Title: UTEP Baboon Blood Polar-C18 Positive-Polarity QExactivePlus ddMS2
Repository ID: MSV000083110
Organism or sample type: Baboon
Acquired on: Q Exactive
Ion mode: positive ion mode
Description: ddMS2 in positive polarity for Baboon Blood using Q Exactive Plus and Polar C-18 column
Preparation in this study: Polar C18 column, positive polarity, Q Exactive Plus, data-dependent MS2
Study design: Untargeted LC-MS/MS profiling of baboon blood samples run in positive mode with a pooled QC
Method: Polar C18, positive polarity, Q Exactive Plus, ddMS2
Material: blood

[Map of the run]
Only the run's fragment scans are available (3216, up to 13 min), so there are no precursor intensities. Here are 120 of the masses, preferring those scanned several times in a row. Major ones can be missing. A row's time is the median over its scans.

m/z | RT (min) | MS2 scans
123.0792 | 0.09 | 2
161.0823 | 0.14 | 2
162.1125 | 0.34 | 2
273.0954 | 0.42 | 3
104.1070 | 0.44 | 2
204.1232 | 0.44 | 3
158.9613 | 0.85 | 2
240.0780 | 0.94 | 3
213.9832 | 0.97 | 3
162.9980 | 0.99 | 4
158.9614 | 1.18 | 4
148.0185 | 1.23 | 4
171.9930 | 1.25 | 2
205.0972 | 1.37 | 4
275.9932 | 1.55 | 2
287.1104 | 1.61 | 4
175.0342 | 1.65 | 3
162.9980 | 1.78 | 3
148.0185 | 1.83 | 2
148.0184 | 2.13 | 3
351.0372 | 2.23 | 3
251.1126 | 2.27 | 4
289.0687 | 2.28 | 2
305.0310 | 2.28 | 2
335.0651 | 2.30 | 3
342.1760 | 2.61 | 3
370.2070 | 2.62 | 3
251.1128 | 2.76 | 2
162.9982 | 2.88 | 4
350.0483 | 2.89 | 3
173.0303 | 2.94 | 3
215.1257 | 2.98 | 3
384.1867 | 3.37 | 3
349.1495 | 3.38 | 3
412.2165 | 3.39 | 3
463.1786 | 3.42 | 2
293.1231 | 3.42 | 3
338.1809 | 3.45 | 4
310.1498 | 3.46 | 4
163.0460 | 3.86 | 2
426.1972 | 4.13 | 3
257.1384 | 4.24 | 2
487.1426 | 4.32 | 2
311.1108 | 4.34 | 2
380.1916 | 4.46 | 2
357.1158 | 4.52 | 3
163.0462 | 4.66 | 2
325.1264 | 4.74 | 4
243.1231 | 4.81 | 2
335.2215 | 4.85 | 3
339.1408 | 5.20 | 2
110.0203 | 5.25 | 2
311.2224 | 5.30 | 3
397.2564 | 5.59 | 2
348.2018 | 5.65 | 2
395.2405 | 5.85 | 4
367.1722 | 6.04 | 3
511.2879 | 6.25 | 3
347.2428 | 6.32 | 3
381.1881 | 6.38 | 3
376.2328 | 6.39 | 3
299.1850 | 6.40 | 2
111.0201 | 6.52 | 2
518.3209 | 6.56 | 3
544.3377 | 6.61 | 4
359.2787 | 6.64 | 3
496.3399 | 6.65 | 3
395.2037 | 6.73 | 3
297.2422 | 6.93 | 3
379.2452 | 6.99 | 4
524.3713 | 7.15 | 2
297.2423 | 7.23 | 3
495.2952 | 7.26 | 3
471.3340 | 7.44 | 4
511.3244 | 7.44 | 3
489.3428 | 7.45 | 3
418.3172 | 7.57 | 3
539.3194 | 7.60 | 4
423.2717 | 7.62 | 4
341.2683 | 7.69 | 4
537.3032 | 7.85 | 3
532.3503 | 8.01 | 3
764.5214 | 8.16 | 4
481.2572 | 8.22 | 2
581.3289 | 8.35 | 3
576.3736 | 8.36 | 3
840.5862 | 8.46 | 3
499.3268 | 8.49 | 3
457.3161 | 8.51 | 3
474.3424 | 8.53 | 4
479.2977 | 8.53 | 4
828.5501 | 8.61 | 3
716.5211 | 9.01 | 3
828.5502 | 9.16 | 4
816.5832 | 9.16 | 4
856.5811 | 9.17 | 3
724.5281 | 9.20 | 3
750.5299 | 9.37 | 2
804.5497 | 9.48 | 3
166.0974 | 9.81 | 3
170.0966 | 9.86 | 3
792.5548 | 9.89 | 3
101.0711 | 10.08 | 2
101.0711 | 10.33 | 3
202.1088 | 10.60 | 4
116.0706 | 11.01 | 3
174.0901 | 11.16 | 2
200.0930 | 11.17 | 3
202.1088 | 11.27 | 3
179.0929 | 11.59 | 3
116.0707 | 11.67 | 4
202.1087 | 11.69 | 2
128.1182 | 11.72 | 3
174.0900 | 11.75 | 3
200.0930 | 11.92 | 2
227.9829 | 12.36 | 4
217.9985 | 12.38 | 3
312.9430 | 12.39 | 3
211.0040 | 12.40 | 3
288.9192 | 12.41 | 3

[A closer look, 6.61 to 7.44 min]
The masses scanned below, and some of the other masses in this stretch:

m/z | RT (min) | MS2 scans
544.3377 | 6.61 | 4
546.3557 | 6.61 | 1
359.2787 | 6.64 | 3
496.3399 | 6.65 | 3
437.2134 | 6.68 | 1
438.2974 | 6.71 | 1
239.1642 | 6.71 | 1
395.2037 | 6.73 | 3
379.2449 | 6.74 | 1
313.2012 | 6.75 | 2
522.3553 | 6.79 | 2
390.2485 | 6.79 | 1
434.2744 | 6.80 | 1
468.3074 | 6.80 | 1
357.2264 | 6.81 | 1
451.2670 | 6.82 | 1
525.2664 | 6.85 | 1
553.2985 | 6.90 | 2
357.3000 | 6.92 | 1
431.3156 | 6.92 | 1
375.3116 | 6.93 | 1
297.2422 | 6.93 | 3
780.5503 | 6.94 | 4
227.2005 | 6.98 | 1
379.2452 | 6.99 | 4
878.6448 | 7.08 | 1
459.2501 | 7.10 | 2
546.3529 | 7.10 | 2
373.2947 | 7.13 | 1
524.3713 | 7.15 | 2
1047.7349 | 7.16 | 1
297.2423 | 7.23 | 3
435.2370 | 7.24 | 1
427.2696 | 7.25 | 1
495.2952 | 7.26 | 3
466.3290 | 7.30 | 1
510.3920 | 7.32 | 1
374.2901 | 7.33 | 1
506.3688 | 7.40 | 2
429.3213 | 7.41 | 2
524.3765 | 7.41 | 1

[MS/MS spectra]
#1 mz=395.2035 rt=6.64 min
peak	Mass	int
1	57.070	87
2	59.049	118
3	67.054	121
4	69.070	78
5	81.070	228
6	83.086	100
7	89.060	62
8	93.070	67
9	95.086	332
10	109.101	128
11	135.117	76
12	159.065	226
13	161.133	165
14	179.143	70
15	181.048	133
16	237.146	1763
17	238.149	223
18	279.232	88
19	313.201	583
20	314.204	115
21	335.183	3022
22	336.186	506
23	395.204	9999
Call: Likely formula C19H32O7 ([M+Na]+, ion C19H32NaO7+). Confidence 0.96.
Peaks:
  81.070 C6H9+
  95.086 C7H11+
  109.101 C8H13+
  159.065 C7H11O4+
  161.133 C12H17+
  181.048 C7H10NaO4+
  237.146 C12H22NaO3+
  313.201 C17H29O5+
  335.183 C17H28NaO5+
  395.204 C19H32NaO7+ (precursor)

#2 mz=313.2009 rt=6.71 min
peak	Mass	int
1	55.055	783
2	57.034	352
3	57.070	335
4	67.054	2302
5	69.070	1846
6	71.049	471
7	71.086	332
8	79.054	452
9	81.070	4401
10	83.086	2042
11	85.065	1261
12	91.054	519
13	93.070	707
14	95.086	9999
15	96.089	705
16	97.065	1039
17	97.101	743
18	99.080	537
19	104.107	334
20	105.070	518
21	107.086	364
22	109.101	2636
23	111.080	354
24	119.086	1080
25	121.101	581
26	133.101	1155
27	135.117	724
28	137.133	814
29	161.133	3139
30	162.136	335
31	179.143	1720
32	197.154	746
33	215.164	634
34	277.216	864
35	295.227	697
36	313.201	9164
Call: Ion formula probably C17H29O5+. Confidence 0.78.
Peaks:
  55.055 C4H7+
  67.054 C5H7+
  69.070 C5H9+
  71.049 C4H7O+
  79.054 C6H7+
  81.070 C6H9+
  83.086 C6H11+
  85.065 C5H9O+
  91.054 C7H7+
  93.070 C7H9+
  95.086 C7H11+
  97.065 C6H9O+
  97.101 C7H13+
  99.080 C6H11O+
  105.070 C8H9+
  109.101 C8H13+
  119.086 C9H11+
  121.101 C9H13+
  133.101 C10H13+
  135.117 C10H15+
  137.133 C10H17+
  161.133 C12H17+
  179.143 C12H19O+
  197.154 C12H21O2+
  215.164 C12H23O3+
  313.201 C17H29O5+ (precursor)

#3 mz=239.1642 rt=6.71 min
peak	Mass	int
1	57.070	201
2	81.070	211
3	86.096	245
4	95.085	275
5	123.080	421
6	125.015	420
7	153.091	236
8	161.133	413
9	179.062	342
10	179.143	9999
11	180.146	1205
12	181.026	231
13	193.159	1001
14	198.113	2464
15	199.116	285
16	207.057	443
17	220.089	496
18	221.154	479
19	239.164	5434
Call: Tentatively 3,4-Dimethyl-5-pentyl-2-furanpropanoic acid, CCCCCc1oc(CCC(=O)O)c(C)c1C or a related isomer (C14H22O3, [M+H]+). Confidence 0.54.
Structure candidates for C14H22O3 [M+H]+, most likely first:
  0.41 3,4-Dimethyl-5-pentyl-2-furanpropanoic acid, CCCCCc1oc(CCC(=O)O)c(C)c1C
  0.59 not listed
Peaks:
  123.080 C8H11O+
  161.133 C12H17+
  179.143 C12H19O+
  193.159 C13H21O+
  221.154 C14H21O2+
  239.164 C14H23O3+ (precursor)

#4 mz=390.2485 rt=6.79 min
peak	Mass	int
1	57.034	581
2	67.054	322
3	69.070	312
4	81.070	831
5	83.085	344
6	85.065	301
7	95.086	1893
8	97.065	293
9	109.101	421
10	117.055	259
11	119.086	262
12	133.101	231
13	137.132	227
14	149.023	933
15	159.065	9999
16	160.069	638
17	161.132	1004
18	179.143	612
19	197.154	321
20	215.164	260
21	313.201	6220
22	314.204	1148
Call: Comes out with scan 1, and together they fit one molecule, C19H32O7, as [M+Na]+ there and [M+NH4]+ here. The ion is then C19H36NO7+.
Peaks:
  57.034 C3H5O+
  81.070 C6H9+
  95.086 C7H11+
  109.101 C8H13+
  149.023 C8H5O3+
  159.065 C7H11O4+
  161.132 C12H17+
  179.143 C12H19O+
  313.201 C17H29O5+

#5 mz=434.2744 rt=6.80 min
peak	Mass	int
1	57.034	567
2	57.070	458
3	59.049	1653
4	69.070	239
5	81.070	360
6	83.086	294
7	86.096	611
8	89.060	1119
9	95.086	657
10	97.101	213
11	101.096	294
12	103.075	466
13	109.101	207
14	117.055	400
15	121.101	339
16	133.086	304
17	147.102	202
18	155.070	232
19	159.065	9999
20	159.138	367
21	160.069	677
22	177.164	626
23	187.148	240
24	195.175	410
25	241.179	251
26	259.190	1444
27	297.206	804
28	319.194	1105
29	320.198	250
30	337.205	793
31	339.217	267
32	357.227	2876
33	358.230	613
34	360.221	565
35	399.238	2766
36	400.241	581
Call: Ion formula probably C21H40NO8+.
Peaks:
  57.034 C3H5O+
  57.070 C4H9+
  59.049 C3H7O+
  89.060 C4H9O2+
  95.086 C7H11+
  103.075 C5H11O2+
  117.055 C5H9O3+
  159.065 C7H11O4+
  177.164 C13H21+
  195.175 C13H23O+
  259.190 C14H27O4+
  297.206 C17H29O4+
  357.227 C19H33O6+
  399.238 C21H35O7+

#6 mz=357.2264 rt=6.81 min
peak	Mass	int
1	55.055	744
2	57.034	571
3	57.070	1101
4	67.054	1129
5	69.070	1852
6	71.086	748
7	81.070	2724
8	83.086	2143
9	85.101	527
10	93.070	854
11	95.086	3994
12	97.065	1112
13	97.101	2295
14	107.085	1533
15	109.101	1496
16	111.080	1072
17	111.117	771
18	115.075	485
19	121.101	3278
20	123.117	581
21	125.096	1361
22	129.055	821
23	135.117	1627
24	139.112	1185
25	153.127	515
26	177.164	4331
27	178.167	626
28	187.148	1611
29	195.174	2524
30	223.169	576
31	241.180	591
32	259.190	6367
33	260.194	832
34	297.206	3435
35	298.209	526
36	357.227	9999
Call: Ion formula probably C19H33O6+. Confidence 0.85.
Peaks:
  55.055 C4H7+
  57.034 C3H5O+
  57.070 C4H9+
  67.054 C5H7+
  69.070 C5H9+
  71.086 C5H11+
  81.070 C6H9+
  83.086 C6H11+
  85.101 C6H13+
  93.070 C7H9+
  95.086 C7H11+
  97.065 C6H9O+
  97.101 C7H13+
  107.085 C8H11+
  109.101 C8H13+
  111.080 C7H11O+
  111.117 C8H15+
  115.075 C6H11O2+
  121.101 C9H13+
  123.117 C9H15+
  125.096 C8H13O+
  129.055 C6H9O3+
  135.117 C10H15+
  139.112 C9H15O+
  153.127 C10H17O+
  177.164 C13H21+
  187.148 C14H19+
  195.174 C13H23O+
  223.169 C14H23O2+
  241.180 C14H25O3+
  259.190 C14H27O4+
  297.206 C17H29O4+
  357.227 C19H33O6+ (precursor)

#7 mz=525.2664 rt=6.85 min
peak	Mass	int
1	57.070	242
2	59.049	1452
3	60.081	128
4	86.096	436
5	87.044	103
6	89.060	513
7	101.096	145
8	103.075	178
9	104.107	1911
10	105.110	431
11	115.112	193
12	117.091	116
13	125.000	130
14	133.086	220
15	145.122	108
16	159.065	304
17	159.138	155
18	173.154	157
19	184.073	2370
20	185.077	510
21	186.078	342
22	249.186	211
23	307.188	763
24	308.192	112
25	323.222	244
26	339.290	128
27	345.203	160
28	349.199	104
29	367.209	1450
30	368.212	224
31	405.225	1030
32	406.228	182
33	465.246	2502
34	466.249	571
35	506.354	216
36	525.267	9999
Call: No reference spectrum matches. No confident formula. Precursor loses C2H4O2 to 465.246. Low-mass fragments fit 173.154 C10H21O2+, 159.138 C9H19O2+, 159.065 C7H11O4+, 133.086 C6H13O3+, 115.112 C7H15O+, 104.107 C5H14NO+, 103.075 C5H11O2+, 101.096 C6H13O+, 89.060 C4H9O2+, 86.096 C5H12N+, 60.081 C3H10N+, 59.049 C3H7O+, 57.070 C4H9+. Often a marker: 104.107 (choline), 89.060 (polyethylene glycol unit); isomers are possible.

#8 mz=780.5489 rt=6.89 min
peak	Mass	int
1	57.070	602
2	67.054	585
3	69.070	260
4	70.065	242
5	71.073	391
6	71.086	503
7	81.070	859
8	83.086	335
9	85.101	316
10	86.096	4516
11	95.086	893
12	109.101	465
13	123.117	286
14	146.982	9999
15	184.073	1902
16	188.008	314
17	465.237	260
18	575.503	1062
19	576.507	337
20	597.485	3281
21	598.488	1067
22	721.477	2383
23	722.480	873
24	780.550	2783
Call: Likely formula C42H80NO8P ([M+Na]+, ion C42H80NNaO8P+). Confidence 0.88. Class: Glycerophospholipids.
Peaks:
  57.070 C4H9+
  67.054 C5H7+
  71.086 C5H11+
  81.070 C6H9+
  86.096 C5H12N+
  95.086 C7H11+
  109.101 C8H13+
  146.982 C2H5NaO4P+
  721.477 C39H71NaO8P+
  780.550 C42H80NNaO8P+ (precursor)

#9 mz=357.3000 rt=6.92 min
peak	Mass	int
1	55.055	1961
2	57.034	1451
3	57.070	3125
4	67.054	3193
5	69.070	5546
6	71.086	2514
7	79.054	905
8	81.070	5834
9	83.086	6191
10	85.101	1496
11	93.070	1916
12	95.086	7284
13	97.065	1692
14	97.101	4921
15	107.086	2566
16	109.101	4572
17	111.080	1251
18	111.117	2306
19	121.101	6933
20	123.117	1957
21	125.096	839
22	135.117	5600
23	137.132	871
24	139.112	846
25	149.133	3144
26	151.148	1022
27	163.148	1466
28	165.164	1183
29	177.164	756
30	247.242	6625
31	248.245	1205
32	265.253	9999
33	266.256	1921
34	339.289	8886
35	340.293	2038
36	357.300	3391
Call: Probably MG 18:1, C21H40O4, as [M+H]+. Confidence 0.79.
Peaks:
  55.055 C4H7+
  57.034 C3H5O+
  57.070 C4H9+
  67.054 C5H7+
  69.070 C5H9+
  71.086 C5H11+
  79.054 C6H7+
  81.070 C6H9+
  83.086 C6H11+
  85.101 C6H13+
  93.070 C7H9+
  95.086 C7H11+
  97.065 C6H9O+
  97.101 C7H13+
  107.086 C8H11+
  109.101 C8H13+
  111.080 C7H11O+
  111.117 C8H15+
  121.101 C9H13+
  123.117 C9H15+
  125.096 C8H13O+
  135.117 C10H15+
  137.132 C10H17+
  139.112 C9H15O+
  149.133 C11H17+
  151.148 C11H19+
  163.148 C12H19+
  165.164 C12H21+
  177.164 C13H21+
  247.242 C18H31+
  265.253 C18H33O+
  339.289 C21H39O3+
  357.300 C21H41O4+ (precursor)

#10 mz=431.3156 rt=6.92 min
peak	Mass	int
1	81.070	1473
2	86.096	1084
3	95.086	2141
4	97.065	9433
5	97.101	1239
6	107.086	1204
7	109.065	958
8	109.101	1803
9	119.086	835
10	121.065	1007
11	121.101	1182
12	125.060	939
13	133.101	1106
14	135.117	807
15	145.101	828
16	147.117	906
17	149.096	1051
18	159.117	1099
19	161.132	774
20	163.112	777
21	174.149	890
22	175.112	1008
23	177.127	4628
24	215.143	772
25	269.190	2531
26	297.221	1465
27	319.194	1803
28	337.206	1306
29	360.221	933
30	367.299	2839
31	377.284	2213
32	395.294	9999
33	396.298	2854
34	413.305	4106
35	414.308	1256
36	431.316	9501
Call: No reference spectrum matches. No confident formula. Precursor loses H2O to 413.305, 2 H2O to 395.294, 3 H2O to 377.284, CH2O2 + H2O to 367.299. Low-mass fragments fit 174.149 C9H20NO2+, 163.112 C11H15O+, 161.132 C12H17+, 159.117 C12H15+, 149.096 C10H13O+, 147.117 C11H15+, 145.101 C11H13+, 135.117 C10H15+, 133.101 C10H13+, 125.060 C7H9O2+, 121.101 C9H13+, 121.065 C8H9O+, 119.086 C9H11+, 109.101 C8H13+, 109.065 C7H9O+, 107.086 C8H11+, 97.101 C7H13+, 97.065 C6H9O+, 95.086 C7H11+, 86.096 C5H12N+, 81.070 C6H9+.

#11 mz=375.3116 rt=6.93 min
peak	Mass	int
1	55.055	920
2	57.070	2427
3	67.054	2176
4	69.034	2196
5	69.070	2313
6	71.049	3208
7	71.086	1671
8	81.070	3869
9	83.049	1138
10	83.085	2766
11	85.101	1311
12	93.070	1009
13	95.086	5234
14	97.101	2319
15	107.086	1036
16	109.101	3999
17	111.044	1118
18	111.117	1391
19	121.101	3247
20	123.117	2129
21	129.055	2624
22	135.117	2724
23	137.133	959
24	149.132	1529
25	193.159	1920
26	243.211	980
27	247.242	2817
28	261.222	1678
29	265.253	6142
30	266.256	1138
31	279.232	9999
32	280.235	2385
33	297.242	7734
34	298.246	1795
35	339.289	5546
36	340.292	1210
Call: Probably MG 18:0;O, C21H42O5, as [M+H]+. Confidence 0.81.
Peaks:
  55.055 C4H7+
  57.070 C4H9+
  67.054 C5H7+
  69.034 C4H5O+
  69.070 C5H9+
  71.049 C4H7O+
  71.086 C5H11+
  81.070 C6H9+
  83.049 C5H7O+
  83.085 C6H11+
  85.101 C6H13+
  93.070 C7H9+
  95.086 C7H11+
  97.101 C7H13+
  107.086 C8H11+
  109.101 C8H13+
  111.044 C6H7O2+
  111.117 C8H15+
  121.101 C9H13+
  123.117 C9H15+
  129.055 C6H9O3+
  135.117 C10H15+
  137.133 C10H17+
  149.132 C11H17+
  193.159 C13H21O+
  243.211 C18H27+
  247.242 C18H31+
  261.222 C18H29O+
  265.253 C18H33O+
  279.232 C18H31O2+
  297.242 C18H33O3+
  339.289 C21H39O3+

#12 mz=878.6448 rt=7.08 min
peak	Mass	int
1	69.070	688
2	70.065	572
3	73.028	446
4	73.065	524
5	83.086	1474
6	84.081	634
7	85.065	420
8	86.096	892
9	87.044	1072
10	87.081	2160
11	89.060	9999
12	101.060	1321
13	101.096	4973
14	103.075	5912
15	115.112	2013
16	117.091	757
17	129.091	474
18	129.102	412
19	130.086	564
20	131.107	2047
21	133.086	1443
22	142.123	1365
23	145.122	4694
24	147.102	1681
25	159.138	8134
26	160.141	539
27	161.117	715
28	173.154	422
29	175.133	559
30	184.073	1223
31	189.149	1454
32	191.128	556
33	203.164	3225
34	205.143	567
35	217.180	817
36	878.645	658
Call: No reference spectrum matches. No confident formula. Low-mass fragments fit 161.117 C8H17O3+, 159.138 C9H19O2+, 147.102 C7H15O3+, 145.122 C8H17O2+, 142.123 C8H16NO+, 133.086 C6H13O3+, 131.107 C7H15O2+, 130.086 C6H12NO2+, 117.091 C6H13O2+, 115.112 C7H15O+, 103.075 C5H11O2+, 101.096 C6H13O+, 101.060 C5H9O2+, 89.060 C4H9O2+, 87.081 C5H11O+, 87.044 C4H7O2+, 86.096 C5H12N+, 84.081 C5H10N+, 83.086 C6H11+, 73.065 C4H9O+, 70.065 C4H8N+, 69.070 C5H9+. Often a marker: 89.060 (polyethylene glycol unit); isomers are possible.

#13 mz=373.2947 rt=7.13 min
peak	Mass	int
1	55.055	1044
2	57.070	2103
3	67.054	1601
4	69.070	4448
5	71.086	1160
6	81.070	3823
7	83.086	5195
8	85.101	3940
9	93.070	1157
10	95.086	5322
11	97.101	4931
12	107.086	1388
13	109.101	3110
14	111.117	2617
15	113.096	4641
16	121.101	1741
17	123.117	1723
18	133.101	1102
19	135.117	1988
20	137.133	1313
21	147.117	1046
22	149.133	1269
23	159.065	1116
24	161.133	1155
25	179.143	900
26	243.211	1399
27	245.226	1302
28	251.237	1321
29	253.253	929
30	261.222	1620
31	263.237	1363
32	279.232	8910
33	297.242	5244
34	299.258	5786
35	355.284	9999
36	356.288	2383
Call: Tentatively the lipid MG 18:1;O (C21H40O5, [M+H]+). Confidence 0.78.
Peaks:
  55.055 C4H7+
  57.070 C4H9+
  67.054 C5H7+
  69.070 C5H9+
  71.086 C5H11+
  81.070 C6H9+
  83.086 C6H11+
  85.101 C6H13+
  93.070 C7H9+
  95.086 C7H11+
  97.101 C7H13+
  107.086 C8H11+
  109.101 C8H13+
  111.117 C8H15+
  113.096 C7H13O+
  121.101 C9H13+
  123.117 C9H15+
  133.101 C10H13+
  135.117 C10H15+
  137.133 C10H17+
  147.117 C11H15+
  149.133 C11H17+
  159.065 C7H11O4+
  161.133 C12H17+
  179.143 C12H19O+
  243.211 C18H27+
  245.226 C18H29+
  251.237 C17H31O+
  253.253 C17H33O+
  261.222 C18H29O+
  263.237 C18H31O+
  279.232 C18H31O2+
  297.242 C18H33O3+
  299.258 C18H35O3+
  355.284 C21H39O4+

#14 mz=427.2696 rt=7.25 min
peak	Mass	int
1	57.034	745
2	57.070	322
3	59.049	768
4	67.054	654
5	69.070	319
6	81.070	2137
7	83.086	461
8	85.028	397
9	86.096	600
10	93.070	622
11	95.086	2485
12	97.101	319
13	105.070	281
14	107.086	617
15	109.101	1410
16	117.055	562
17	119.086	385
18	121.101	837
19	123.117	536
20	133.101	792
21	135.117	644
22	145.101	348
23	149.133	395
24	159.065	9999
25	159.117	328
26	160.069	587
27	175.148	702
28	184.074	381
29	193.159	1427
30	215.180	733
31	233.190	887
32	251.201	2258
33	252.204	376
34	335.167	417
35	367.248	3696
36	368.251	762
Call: Ion formula probably C23H39O7+. Confidence 0.80.
Peaks:
  57.034 C3H5O+
  59.049 C3H7O+
  67.054 C5H7+
  81.070 C6H9+
  83.086 C6H11+
  93.070 C7H9+
  95.086 C7H11+
  107.086 C8H11+
  109.101 C8H13+
  117.055 C5H9O3+
  121.101 C9H13+
  123.117 C9H15+
  133.101 C10H13+
  135.117 C10H15+
  159.065 C7H11O4+
  175.148 C13H19+
  193.159 C13H21O+
  215.180 C16H23+
  233.190 C16H25O+
  251.201 C16H27O2+
  367.248 C21H35O5+

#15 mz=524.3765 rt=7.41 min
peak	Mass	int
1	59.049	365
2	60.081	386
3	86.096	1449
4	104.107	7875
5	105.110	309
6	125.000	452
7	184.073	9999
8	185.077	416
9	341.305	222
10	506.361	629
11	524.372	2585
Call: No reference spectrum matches. No confident formula. Low-mass fragments fit 104.107 C5H14NO+, 86.096 C5H12N+. Often a marker: 104.107 (choline); isomers are possible.

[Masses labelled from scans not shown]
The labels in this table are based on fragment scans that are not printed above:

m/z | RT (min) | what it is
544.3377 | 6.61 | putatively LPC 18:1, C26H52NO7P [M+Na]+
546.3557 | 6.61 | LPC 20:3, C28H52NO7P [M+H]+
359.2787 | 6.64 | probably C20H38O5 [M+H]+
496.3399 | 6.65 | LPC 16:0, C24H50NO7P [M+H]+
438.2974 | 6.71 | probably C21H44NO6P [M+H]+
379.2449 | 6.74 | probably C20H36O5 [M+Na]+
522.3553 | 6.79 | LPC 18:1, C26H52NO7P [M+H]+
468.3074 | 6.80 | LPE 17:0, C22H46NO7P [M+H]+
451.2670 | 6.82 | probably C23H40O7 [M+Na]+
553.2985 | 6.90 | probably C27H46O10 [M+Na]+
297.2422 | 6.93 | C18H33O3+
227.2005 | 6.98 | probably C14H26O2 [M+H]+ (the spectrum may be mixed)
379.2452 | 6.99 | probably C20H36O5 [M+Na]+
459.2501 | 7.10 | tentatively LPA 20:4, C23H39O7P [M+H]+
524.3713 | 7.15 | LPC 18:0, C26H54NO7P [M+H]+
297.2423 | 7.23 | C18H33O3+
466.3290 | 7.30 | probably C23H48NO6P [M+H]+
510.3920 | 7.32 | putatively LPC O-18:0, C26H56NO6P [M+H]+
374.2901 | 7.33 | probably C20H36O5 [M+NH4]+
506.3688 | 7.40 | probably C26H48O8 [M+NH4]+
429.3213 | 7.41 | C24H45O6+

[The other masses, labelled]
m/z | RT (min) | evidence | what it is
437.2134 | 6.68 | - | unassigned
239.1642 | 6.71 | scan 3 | tentatively 3,4-Dimethyl-5-pentyl-2-furanpropanoic acid or an isomer, C14H22O3 [M+H]+
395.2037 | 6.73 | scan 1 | probably C19H32O7 [M+Na]+
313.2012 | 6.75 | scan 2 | tentatively C17H29O5+
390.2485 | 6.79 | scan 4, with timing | probably [M+NH4]+ of the molecule that gives 395.2037 (C19H32O7)
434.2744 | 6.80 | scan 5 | tentatively C21H40NO8+
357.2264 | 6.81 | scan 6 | tentatively C19H33O6+
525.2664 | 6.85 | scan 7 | unassigned
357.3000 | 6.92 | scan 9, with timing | likely MG 18:1, C21H40O4 [M+H]+, though it may just be [M+H-H2O]+ of the molecule that gives 375.3116 (likely MG 18:0;O)
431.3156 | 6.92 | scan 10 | unassigned
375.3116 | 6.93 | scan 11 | likely MG 18:0;O, C21H42O5 [M+H]+
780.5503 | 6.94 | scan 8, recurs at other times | probably C42H80NO8P [M+Na]+ (perhaps background, or a peak's tail)
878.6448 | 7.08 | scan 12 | unassigned
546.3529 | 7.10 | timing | probably [M+Na]+ of the molecule that gives 524.3713 (LPC 18:0)
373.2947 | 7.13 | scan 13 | tentatively MG 18:1;O, C21H40O5 [M+H]+
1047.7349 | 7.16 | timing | probably [2M+H]+ of the molecule that gives 524.3713 (LPC 18:0)
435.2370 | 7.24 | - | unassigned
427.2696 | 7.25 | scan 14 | tentatively C23H39O7+
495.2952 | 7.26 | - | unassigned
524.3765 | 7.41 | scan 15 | unassigned

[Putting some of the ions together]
- At 6.73 min, 2 masses probably come from one molecule, C19H32O7: 395.2037 [M+Na]+ and 390.2485 [M+NH4]+.
- At 7.15 min, 3 masses probably come from one molecule, LPC 18:0 (C26H54NO7P): 524.3713 [M+H]+, 546.3529 [M+Na]+ and 1047.7349 [2M+H]+.